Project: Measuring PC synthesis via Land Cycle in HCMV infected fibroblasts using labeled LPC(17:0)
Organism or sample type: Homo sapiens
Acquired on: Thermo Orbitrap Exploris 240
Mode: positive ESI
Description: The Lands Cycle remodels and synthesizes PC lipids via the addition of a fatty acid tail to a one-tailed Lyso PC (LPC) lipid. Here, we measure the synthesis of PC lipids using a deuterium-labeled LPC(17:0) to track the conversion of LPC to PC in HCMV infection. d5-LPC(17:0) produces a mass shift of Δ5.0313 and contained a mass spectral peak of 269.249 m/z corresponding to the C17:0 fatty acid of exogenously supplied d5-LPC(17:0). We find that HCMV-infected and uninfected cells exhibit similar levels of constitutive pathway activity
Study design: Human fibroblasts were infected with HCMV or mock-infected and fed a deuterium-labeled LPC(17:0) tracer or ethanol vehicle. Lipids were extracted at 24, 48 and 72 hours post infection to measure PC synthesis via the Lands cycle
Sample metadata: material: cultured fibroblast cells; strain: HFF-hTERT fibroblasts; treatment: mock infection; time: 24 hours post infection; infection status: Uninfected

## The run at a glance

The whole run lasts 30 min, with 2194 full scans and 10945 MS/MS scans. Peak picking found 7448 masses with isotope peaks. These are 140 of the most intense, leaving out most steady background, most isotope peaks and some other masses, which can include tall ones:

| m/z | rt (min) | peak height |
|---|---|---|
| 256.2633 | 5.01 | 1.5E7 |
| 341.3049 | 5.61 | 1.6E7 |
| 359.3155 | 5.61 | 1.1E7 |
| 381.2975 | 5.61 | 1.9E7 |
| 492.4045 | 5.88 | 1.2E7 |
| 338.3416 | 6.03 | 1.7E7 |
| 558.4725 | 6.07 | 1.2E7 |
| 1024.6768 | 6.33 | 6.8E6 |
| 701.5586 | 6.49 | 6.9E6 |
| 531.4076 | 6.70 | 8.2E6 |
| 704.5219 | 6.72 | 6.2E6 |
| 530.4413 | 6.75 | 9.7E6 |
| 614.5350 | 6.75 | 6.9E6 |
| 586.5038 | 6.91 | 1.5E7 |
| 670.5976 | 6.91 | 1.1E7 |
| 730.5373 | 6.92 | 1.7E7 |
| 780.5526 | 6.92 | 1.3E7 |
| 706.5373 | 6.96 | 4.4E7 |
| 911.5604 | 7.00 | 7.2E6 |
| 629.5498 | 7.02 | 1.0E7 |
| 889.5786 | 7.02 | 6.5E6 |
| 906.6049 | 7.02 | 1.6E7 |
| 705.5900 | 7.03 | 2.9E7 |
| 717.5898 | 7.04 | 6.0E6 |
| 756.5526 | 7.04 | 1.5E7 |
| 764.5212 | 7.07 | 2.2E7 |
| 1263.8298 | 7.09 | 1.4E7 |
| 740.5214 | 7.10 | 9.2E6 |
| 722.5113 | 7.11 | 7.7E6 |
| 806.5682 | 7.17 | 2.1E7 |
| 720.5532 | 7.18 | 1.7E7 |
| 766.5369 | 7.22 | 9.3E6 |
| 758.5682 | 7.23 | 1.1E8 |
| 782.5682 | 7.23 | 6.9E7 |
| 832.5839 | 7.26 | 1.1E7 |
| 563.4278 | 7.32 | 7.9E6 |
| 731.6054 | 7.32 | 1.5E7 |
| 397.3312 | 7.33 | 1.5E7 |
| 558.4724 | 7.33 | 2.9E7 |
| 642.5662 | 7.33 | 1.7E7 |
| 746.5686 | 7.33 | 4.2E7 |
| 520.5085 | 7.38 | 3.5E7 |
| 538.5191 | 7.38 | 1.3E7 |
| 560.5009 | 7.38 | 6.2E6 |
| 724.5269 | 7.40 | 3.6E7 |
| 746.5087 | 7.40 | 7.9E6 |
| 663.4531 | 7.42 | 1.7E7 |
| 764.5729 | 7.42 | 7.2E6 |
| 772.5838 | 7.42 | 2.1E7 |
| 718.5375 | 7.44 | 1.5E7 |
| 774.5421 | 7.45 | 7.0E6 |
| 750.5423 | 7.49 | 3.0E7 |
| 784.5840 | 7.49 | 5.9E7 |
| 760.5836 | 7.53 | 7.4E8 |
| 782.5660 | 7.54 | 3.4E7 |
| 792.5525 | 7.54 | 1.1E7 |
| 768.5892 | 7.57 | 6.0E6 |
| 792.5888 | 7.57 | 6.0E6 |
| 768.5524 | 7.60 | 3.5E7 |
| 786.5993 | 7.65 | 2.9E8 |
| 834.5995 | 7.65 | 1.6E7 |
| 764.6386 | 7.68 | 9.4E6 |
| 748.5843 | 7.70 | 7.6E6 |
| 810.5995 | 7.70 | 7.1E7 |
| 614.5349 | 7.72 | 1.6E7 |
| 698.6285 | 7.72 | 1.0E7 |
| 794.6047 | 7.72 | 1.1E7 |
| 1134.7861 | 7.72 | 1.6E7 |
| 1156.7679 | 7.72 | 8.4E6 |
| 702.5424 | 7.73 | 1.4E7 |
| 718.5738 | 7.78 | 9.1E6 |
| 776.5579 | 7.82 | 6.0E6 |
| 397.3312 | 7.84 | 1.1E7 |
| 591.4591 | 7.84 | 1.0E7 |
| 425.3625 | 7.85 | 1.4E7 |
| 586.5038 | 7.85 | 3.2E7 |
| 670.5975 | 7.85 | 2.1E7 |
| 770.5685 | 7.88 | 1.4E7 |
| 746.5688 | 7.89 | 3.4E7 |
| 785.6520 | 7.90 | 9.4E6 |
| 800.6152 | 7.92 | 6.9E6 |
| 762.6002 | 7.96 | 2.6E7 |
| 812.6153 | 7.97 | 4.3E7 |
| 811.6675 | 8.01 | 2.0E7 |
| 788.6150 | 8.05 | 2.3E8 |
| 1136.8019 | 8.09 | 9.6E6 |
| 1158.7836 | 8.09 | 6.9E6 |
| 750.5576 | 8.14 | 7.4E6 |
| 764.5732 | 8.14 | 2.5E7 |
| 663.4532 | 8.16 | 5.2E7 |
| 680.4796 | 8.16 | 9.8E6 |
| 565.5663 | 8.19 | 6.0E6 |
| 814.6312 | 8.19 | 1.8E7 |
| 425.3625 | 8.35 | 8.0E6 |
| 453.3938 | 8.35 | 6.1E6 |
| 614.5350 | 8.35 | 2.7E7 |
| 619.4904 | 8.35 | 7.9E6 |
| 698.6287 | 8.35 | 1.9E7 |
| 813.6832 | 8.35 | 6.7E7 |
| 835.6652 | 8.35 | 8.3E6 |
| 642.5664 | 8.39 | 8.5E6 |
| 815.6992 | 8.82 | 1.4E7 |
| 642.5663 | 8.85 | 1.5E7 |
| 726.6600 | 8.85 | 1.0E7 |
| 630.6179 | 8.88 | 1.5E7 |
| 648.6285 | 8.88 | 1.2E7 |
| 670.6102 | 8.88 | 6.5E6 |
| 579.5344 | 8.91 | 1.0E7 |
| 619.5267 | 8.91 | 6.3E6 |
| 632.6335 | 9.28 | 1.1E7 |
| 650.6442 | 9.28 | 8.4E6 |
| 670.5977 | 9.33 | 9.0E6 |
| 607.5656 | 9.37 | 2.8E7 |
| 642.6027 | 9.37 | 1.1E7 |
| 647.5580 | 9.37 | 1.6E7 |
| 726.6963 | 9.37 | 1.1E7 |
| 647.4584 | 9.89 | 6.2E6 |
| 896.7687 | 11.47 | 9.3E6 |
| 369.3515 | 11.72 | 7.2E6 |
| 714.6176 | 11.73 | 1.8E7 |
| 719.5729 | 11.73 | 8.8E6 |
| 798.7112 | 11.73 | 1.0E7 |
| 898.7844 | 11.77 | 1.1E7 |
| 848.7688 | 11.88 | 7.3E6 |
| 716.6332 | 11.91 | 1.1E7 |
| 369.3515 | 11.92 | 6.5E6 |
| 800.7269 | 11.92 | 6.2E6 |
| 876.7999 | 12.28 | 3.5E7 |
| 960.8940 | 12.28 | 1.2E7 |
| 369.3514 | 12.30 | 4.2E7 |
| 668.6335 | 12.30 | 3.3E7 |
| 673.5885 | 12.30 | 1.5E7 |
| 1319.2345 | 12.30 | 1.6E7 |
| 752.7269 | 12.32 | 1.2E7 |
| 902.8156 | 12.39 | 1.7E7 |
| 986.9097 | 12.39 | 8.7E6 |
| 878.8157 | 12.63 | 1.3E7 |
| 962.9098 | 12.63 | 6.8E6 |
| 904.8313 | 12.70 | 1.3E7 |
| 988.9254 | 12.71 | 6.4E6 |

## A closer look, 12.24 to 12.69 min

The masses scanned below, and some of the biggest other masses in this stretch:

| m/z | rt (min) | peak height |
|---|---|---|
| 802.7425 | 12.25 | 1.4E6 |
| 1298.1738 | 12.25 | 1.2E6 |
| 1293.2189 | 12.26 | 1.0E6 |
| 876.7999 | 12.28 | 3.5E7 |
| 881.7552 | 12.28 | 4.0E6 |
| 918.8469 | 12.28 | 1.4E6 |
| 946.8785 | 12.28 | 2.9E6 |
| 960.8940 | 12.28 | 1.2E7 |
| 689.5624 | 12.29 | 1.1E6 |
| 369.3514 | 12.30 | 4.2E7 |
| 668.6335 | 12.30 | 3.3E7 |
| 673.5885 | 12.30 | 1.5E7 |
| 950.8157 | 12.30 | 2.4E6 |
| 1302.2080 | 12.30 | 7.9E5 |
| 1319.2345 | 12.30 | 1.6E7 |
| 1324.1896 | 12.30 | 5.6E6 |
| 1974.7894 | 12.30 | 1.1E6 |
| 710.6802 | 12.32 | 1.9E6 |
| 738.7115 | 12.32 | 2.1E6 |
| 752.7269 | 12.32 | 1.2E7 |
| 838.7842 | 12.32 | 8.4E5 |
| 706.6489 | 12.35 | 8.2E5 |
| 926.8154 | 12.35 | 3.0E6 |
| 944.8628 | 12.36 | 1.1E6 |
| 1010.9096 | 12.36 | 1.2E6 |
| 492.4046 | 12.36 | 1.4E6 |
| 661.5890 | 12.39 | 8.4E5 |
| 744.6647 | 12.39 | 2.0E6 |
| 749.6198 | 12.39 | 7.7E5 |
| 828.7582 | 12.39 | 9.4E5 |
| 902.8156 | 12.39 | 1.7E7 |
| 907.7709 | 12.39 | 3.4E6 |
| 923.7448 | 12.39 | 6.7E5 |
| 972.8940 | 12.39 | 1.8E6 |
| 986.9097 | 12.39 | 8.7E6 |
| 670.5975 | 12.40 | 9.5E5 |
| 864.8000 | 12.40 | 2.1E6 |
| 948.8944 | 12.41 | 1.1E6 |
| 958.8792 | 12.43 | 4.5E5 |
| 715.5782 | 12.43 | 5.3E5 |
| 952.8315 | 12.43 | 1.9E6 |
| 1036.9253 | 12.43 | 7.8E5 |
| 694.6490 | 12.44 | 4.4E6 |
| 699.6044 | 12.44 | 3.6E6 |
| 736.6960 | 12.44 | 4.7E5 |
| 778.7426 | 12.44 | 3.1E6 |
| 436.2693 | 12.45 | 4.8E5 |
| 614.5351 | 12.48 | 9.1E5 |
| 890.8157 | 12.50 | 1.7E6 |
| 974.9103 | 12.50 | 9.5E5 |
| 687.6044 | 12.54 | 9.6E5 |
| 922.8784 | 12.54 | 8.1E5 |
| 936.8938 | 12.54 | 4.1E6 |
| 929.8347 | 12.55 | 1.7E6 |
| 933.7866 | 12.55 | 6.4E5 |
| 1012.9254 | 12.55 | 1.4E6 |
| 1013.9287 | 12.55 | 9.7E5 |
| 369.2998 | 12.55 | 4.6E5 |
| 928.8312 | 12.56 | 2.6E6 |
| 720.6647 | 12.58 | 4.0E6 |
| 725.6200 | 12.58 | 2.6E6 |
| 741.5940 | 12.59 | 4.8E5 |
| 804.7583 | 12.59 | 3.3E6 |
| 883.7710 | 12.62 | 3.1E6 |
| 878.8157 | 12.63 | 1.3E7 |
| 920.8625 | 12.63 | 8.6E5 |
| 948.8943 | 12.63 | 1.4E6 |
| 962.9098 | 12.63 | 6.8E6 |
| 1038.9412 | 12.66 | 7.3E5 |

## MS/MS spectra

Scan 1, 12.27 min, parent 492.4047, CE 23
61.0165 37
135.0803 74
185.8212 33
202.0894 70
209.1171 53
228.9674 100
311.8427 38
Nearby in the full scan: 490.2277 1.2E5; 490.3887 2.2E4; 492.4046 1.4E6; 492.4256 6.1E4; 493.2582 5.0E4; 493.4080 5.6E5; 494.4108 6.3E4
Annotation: Tentative composition C30H54NO4+. This scan alone may not settle the call. Some main peaks are unassigned, so the spectrum may be mixed.

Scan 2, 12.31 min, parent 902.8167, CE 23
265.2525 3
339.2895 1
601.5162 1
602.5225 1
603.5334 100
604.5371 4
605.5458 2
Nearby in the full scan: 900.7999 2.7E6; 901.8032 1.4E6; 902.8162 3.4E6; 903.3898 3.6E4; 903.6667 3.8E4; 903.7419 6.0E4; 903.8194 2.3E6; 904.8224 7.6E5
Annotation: Lipid: TG 54:3 (C57H104O6, [M+NH4]+).
Peaks:
- 603.5334 = C39H71O4+

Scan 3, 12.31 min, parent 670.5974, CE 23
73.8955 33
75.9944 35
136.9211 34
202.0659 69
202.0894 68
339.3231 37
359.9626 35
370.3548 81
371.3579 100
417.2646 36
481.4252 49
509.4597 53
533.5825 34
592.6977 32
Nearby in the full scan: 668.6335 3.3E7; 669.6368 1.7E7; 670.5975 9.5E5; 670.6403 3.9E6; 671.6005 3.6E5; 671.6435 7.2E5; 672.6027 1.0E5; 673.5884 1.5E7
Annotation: Tentative composition C40H80NO6+. The spectrum may be mixed.

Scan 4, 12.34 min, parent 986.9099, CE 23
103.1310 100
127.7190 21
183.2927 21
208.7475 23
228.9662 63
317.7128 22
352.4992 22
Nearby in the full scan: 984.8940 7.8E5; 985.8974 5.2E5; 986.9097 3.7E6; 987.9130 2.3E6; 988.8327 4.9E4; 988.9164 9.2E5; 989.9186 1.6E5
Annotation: Tentative composition C63H120NO6+. Some main peaks are unassigned, so the spectrum may be mixed.

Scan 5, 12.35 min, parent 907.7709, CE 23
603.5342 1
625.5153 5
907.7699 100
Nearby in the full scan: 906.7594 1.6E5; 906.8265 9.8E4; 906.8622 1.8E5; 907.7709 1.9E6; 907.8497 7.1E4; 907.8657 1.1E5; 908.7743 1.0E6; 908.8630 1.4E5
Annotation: Appears at about the same time as scan 2, and together they fit one molecule, C57H104O6, as [M+NH4]+ there and [M+Na]+ here. So this ion is probably C57H104NaO6+.
Peaks:
- 603.5342 = C39H71O4+
- 625.5153 = C39H70NaO4+
- 907.7699 = precursor

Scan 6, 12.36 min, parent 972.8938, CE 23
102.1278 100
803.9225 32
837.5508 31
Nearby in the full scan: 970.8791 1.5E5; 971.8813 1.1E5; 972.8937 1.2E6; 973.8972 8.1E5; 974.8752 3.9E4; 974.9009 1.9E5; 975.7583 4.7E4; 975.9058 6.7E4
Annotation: Tentative composition C62H118NO6+. Likely class: Glycerolipids.

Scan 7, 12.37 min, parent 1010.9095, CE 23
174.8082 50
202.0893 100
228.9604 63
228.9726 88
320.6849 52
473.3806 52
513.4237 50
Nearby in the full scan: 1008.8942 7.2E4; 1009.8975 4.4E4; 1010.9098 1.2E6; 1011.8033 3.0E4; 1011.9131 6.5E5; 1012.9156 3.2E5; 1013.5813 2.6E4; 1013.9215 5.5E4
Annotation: Tentative composition C65H120NO6+. Some main peaks are unassigned, so the spectrum may be mixed.

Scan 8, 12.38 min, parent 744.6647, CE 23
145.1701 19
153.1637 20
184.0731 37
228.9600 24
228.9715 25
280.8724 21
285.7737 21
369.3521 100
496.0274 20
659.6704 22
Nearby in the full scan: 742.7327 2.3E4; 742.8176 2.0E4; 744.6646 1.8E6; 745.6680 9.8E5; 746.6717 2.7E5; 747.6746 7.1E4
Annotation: Fragments are those of a cholesteryl ester. Mass fits CE 24:5, C51H82O2, as [M+NH4]+.
Peaks:
- 153.1637 = C11H21+
- 369.3521 = C27H45+

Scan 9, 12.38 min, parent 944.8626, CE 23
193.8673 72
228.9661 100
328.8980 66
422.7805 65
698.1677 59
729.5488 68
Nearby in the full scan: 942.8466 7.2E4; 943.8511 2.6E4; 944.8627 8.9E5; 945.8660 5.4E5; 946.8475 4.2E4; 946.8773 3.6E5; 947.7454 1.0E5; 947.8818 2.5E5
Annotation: Tentative composition C60H114NO6+. Some main peaks are unassigned, so the spectrum may be mixed.

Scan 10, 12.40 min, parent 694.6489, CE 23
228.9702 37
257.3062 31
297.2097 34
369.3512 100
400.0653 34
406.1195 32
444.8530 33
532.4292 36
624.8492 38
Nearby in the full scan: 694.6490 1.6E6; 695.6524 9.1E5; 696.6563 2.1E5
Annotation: Level 3: CE 20:2 | C47H80O2 | [M+NH4]+. The chain is known only by its carbons and double bonds.
Peaks:
- 369.3512 = C27H45+

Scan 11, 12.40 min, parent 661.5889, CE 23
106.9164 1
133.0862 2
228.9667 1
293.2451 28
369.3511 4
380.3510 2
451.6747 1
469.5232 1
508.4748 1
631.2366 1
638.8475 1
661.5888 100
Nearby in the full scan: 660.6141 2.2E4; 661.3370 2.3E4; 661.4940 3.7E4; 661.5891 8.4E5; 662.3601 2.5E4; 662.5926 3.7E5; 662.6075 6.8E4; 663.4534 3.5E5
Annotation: [M+Na]+ of C44H78O2; a weak lead is CCCCCCCCCCCCCCCCC(=O)OC1CCC2(C)C(=CCC3C2CCC2(C)C(C(C)CCCC(C)C)CCC32)C1 or something close to it. This ion alone may not settle the call.
Peaks:
- 293.2451 = C17H34NaO2+
- 369.3511 = C27H45+
- 661.5888 = precursor

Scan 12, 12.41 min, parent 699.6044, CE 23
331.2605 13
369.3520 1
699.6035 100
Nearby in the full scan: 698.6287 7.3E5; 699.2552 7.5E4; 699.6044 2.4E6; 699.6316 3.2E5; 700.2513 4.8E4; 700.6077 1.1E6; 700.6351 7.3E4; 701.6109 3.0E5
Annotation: Elutes with scan 10, and the two masses fit one molecule, C47H80O2, as [M+NH4]+ there and [M+Na]+ here. [M+Na]+ of CE 20:2, C47H80O2.
Peaks:
- 331.2605 = C20H36NaO2+
- 369.3520 = C27H45+
- 699.6035 = precursor

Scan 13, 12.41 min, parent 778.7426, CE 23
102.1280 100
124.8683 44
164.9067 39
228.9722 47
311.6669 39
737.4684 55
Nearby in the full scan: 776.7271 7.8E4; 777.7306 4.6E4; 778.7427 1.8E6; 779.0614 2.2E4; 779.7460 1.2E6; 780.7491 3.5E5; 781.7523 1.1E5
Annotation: Tentative composition C53H96NO2+. Some main peaks are unassigned, so the spectrum may be mixed.

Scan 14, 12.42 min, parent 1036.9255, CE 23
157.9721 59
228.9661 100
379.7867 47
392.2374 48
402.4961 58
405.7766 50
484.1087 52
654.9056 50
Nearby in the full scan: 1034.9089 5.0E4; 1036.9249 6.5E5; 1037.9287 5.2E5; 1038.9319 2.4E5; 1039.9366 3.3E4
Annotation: Tentative composition C67H122NO6+. Some main peaks are unassigned, so the spectrum may be mixed.

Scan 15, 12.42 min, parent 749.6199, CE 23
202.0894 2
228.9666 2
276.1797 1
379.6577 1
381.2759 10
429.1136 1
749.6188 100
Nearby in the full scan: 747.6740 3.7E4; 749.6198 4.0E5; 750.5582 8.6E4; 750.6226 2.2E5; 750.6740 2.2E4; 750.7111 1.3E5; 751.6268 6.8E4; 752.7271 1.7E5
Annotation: Elutes with scan 8, and together they fit one molecule, C51H82O2, as [M+NH4]+ there and [M+Na]+ here. Tentatively the lipid CE 24:5 (C51H82O2, [M+Na]+). This ion alone may not settle the call.
Peaks:
- 381.2759 = C24H38NaO2+
- 749.6188 = precursor

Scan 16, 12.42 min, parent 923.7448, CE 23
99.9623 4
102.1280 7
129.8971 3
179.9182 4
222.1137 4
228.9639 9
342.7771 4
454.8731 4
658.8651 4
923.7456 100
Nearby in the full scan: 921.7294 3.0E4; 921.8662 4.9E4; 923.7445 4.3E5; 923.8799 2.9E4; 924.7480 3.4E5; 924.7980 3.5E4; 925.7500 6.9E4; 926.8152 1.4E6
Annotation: Elutes with scan 2, and together they fit one molecule, C57H104O6, as [M+NH4]+ there and [M+K]+ here. That would make the ion C57H104KO6+.

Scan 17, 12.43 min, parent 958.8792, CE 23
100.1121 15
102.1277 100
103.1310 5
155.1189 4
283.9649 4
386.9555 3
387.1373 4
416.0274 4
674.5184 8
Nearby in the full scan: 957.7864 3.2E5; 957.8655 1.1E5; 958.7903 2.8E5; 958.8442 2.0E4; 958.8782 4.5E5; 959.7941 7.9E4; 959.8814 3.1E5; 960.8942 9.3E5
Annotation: Tentative composition C61H116NO6+. Likely class: Glycerolipids.

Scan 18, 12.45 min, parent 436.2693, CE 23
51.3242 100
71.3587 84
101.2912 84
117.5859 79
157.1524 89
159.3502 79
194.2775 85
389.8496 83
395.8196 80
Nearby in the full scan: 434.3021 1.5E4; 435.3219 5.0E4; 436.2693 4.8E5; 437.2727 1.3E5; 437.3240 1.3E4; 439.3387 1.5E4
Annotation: Tentative composition C24H38NO6+. This scan alone may not settle the call. Some main peaks are unassigned, so the spectrum may be mixed.

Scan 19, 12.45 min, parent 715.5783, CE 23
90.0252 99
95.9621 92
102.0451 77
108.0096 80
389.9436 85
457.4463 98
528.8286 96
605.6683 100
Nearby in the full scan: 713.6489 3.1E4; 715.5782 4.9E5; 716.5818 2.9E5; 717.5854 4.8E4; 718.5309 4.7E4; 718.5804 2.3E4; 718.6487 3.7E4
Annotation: Comes out with scan 10, and together they fit one molecule, C47H80O2, as [M+NH4]+ there and [M+K]+ here. The ion is then C47H80KO2+.

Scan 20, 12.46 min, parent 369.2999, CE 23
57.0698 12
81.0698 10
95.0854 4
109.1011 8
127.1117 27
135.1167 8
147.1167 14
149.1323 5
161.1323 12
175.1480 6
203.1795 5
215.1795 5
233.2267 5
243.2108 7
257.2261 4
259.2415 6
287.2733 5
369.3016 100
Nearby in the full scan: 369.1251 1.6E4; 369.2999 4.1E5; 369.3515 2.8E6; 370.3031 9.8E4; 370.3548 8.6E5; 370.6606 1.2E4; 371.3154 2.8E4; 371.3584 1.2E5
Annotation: Tentative composition C22H41O4+. The spectrum may be mixed.
Peaks:
- 57.0698 = C4H9+
- 81.0698 = C6H9+
- 95.0854 = C7H11+
- 109.1011 = C8H13+
- 127.1117 = C8H15O+
- 135.1167 = C10H15+
- 147.1167 = C11H15+
- 149.1323 = C11H17+
- 161.1323 = C12H17+
- 175.1480 = C13H19+
- 233.2267 = C17H29+
- 257.2261 = C19H29+
- 259.2415 = C19H31+
- 287.2733 = C21H35+
- 369.3016 = precursor

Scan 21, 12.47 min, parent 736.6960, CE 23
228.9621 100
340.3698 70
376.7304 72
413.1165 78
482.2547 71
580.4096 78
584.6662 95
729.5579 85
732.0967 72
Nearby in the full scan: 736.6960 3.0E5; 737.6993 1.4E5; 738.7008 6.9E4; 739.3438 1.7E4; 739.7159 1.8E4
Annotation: Tentative composition C50H90NO2+. This scan alone may not settle the call. Some main peaks are unassigned, so the spectrum may be mixed.

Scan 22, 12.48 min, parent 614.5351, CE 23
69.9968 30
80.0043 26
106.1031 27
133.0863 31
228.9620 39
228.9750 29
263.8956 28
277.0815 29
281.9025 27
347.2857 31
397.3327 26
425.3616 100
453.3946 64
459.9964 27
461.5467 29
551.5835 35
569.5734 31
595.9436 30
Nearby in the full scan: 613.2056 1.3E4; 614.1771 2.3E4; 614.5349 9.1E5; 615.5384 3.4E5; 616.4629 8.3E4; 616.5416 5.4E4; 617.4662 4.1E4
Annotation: Ion C36H72NO6+, likely [M+NH4]+ of C36H68O6; structure open. Some main peaks are unassigned, so the spectrum may be mixed.

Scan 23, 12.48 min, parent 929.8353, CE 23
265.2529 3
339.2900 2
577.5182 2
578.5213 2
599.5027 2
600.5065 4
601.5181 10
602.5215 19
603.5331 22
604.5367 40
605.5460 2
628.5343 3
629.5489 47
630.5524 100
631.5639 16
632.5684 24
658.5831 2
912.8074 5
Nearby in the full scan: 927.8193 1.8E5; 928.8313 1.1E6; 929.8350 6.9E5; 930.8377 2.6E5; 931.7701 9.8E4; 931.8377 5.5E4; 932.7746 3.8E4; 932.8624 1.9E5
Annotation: The ion is C59H110NO6+. What was isolated is the M+1 isotope of that ion.

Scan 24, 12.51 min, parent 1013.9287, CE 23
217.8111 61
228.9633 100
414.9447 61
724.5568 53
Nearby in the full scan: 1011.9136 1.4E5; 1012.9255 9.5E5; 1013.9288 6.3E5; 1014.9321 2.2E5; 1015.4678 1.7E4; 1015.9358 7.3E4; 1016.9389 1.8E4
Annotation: Tentative composition C65H122NO6+. What was isolated is the M+1 isotope of that ion.

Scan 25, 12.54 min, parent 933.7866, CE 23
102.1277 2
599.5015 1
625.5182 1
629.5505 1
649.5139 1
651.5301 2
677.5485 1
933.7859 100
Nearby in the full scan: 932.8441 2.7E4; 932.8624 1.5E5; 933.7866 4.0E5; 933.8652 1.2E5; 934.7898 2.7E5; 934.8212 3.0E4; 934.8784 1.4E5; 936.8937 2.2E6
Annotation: Ion C59H106NaO6+, likely [M+Na]+ of C59H106O6; structure open. Likely class: Glycerolipids.
Peaks:
- 629.5505 = C41H73O4+
- 651.5301 = C41H72NaO4+
- 677.5485 = C43H74NaO4+
- 933.7859 = precursor

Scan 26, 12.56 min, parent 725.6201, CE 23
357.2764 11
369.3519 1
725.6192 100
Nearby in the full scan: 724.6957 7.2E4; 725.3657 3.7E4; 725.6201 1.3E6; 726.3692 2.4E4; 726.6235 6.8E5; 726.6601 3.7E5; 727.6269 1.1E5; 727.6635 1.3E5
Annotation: Tentatively the lipid CE 22:3 (C49H82O2, [M+Na]+).
Peaks:
- 357.2764 = C22H38NaO2+
- 369.3519 = C27H45+
- 725.6192 = precursor

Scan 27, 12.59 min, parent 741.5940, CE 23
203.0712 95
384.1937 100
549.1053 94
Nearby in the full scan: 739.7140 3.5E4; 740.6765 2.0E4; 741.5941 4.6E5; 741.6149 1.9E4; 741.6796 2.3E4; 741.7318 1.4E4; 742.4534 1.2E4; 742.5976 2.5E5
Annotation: Appears at about the same time as scan 26, and the two masses fit one molecule, C49H82O2, as [M+Na]+ there and [M+K]+ here. So this ion is probably C49H82KO2+.

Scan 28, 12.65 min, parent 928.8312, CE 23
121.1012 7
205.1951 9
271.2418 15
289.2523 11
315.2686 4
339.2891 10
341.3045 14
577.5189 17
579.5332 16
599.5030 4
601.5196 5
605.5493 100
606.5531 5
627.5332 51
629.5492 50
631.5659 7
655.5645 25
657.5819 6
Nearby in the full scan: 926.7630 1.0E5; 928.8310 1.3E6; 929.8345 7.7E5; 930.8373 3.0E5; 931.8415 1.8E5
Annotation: Appears at about the same time as scan 25, and together they fit one molecule, C59H106O6, as [M+Na]+ there and [M+NH4]+ here. Lipid: TG 56:4 (C59H106O6, [M+NH4]+).
Peaks:
- 121.1012 = C9H13+
- 205.1951 = C15H25+
- 271.2418 = C20H31+
- 289.2523 = C20H33O+
- 315.2686 = C22H35O+
- 339.2891 = C21H39O3+
- 341.3045 = C21H41O3+
- 577.5189 = C37H69O4+
- 579.5332 = C37H71O4+
- 599.5030 = C39H67O4+
- 601.5196 = C39H69O4+
- 605.5493 = C39H73O4+
- 627.5332 = C41H71O4+
- 629.5492 = C41H73O4+
- 631.5659 = C41H75O4+
- 655.5645 = C43H75O4+
- 657.5819 = C43H77O4+

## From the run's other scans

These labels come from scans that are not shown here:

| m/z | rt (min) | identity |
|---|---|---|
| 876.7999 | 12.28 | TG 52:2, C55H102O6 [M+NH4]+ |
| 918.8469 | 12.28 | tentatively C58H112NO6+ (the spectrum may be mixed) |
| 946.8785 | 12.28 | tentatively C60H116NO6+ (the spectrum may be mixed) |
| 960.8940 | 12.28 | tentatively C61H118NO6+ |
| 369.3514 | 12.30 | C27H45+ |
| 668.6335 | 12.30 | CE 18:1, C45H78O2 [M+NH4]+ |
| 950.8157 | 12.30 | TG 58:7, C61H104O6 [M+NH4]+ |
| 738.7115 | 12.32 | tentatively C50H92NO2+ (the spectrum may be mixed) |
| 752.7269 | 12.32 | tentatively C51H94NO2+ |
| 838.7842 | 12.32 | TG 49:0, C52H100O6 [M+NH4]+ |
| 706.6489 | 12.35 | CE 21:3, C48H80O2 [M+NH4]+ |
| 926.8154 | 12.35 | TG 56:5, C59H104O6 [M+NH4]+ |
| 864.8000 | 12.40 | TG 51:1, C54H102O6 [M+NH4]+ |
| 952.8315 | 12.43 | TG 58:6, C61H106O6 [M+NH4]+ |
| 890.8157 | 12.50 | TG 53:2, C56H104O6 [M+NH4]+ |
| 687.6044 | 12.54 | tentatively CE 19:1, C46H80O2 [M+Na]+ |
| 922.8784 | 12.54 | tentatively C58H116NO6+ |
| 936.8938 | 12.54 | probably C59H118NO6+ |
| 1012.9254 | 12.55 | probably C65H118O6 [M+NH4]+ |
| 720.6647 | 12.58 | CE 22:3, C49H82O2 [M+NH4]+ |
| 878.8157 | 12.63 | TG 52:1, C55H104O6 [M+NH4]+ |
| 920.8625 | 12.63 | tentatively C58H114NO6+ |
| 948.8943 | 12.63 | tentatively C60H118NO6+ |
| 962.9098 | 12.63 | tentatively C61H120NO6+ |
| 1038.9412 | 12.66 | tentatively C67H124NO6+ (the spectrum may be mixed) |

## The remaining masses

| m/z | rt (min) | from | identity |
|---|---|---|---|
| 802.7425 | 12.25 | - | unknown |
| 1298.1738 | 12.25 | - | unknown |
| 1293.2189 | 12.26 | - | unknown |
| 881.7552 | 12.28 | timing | probably [M+Na]+ of the molecule that gives 876.7999 (TG 52:2) |
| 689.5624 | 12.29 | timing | probably [M+K]+ of the molecule that gives 668.6335 (CE 18:1) |
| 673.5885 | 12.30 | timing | probably [M+Na]+ of the molecule that gives 668.6335 (CE 18:1) |
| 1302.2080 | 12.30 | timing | probably [2M+H]+ of the molecule that gives 668.6335 (CE 18:1) |
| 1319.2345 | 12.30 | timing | probably [2M+NH4]+ of the molecule that gives 668.6335 (CE 18:1) |
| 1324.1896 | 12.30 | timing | probably [2M+Na]+ of the molecule that gives 668.6335 (CE 18:1) |
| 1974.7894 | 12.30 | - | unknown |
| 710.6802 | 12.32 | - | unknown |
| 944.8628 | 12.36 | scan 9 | tentatively C60H114NO6+ (the spectrum may be mixed) |
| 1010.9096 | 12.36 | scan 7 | tentatively C65H120NO6+ (the spectrum may be mixed) |
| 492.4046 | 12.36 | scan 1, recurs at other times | tentatively C30H54NO4+ (the spectrum may be mixed) (perhaps background, or a peak's tail) |
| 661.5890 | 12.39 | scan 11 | tentatively CCCCCCCCCCCCCCCCC(=O)OC1CCC2(C)C(=CCC3C2CCC2(C)C(C(C)CCCC(C)C)CCC32)C1 or an isomer, C44H78O2 [M+Na]+, often an added standard |
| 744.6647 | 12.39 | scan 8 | CE 24:5, C51H82O2 [M+NH4]+ |
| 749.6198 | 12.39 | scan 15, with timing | probably [M+Na]+ of the molecule that gives 744.6647 (CE 24:5) |
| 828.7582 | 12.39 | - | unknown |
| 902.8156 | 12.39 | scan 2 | TG 54:3, C57H104O6 [M+NH4]+ |
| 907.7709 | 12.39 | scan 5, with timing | probably [M+Na]+ of the molecule that gives 902.8156 (TG 54:3) |
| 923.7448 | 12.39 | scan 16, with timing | probably [M+K]+ of the molecule that gives 902.8156 (TG 54:3) |
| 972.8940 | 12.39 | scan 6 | tentatively C62H118NO6+ |
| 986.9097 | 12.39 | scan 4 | tentatively C63H120NO6+ (the spectrum may be mixed) |
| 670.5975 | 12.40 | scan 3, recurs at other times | tentatively C40H80NO6+ (the spectrum may be mixed) (perhaps background, or a peak's tail) |
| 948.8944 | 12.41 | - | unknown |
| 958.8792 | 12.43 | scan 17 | tentatively C61H116NO6+ |
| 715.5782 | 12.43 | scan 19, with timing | probably [M+K]+ of the molecule that gives 694.6490 (CE 20:2) |
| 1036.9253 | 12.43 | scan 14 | tentatively C67H122NO6+ (the spectrum may be mixed) |
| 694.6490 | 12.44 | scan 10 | CE 20:2, C47H80O2 [M+NH4]+ |
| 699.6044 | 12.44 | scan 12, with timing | probably [M+Na]+ of the molecule that gives 694.6490 (CE 20:2) |
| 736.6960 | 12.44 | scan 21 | tentatively C50H90NO2+ (the spectrum may be mixed) |
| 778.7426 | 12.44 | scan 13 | tentatively C53H96NO2+ (the spectrum may be mixed) |
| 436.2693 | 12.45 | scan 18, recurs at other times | tentatively C24H38NO6+ (the spectrum may be mixed) (perhaps background, or a peak's tail) |
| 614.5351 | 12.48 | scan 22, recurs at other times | probably C36H68O6 [M+NH4]+ (the spectrum may be mixed) (perhaps background, or a peak's tail) |
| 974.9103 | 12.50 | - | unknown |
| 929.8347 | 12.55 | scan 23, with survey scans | probably an isotope peak of 928.8312 |
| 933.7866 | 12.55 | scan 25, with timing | probably [M+Na]+ of the molecule that gives 928.8312 (TG 56:4) |
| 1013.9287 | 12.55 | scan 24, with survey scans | probably an isotope peak of 1012.9254 |
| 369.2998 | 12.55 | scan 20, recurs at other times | tentatively C22H41O4+ (the spectrum may be mixed) (perhaps background, or a peak's tail) |
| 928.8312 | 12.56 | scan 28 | TG 56:4, C59H106O6 [M+NH4]+ |
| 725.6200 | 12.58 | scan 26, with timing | probably [M+Na]+ of the molecule that gives 720.6647 (CE 22:3) |
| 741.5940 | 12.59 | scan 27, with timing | probably [M+K]+ of the molecule that gives 720.6647 (CE 22:3) |
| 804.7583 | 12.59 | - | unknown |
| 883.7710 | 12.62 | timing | probably [M+Na]+ of the molecule that gives 878.8157 (TG 52:1) |

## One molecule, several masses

- At 12.28 min, 2 masses probably come from one molecule, TG 52:2 (C55H102O6): 876.7999 [M+NH4]+ and 881.7552 [M+Na]+.
- At 12.30 min, 6 masses probably come from one molecule, CE 18:1 (C45H78O2): 668.6335 [M+NH4]+, 673.5885 [M+Na]+, 689.5624 [M+K]+, 1302.2080 [2M+H]+, 1324.1896 [2M+Na]+ and 1319.2345 [2M+NH4]+.
- At 12.39 min, 3 masses probably come from one molecule, TG 54:3 (C57H104O6): 902.8156 [M+NH4]+, 907.7709 [M+Na]+ and 923.7448 [M+K]+.
- At 12.39 min, 2 masses probably come from one molecule, CE 24:5 (C51H82O2): 744.6647 [M+NH4]+ and 749.6198 [M+Na]+.
- At 12.44 min, 3 masses probably come from one molecule, CE 20:2 (C47H80O2): 694.6490 [M+NH4]+, 699.6044 [M+Na]+ and 715.5782 [M+K]+.
- At 12.56 min, 2 masses probably come from one molecule, TG 56:4 (C59H106O6): 928.8312 [M+NH4]+ and 933.7866 [M+Na]+.
- At 12.58 min, 3 masses probably come from one molecule, CE 22:3 (C49H82O2): 720.6647 [M+NH4]+, 725.6200 [M+Na]+ and 741.5940 [M+K]+.
- At 12.63 min, 2 masses probably come from one molecule, TG 52:1 (C55H104O6): 878.8157 [M+NH4]+ and 883.7710 [M+Na]+.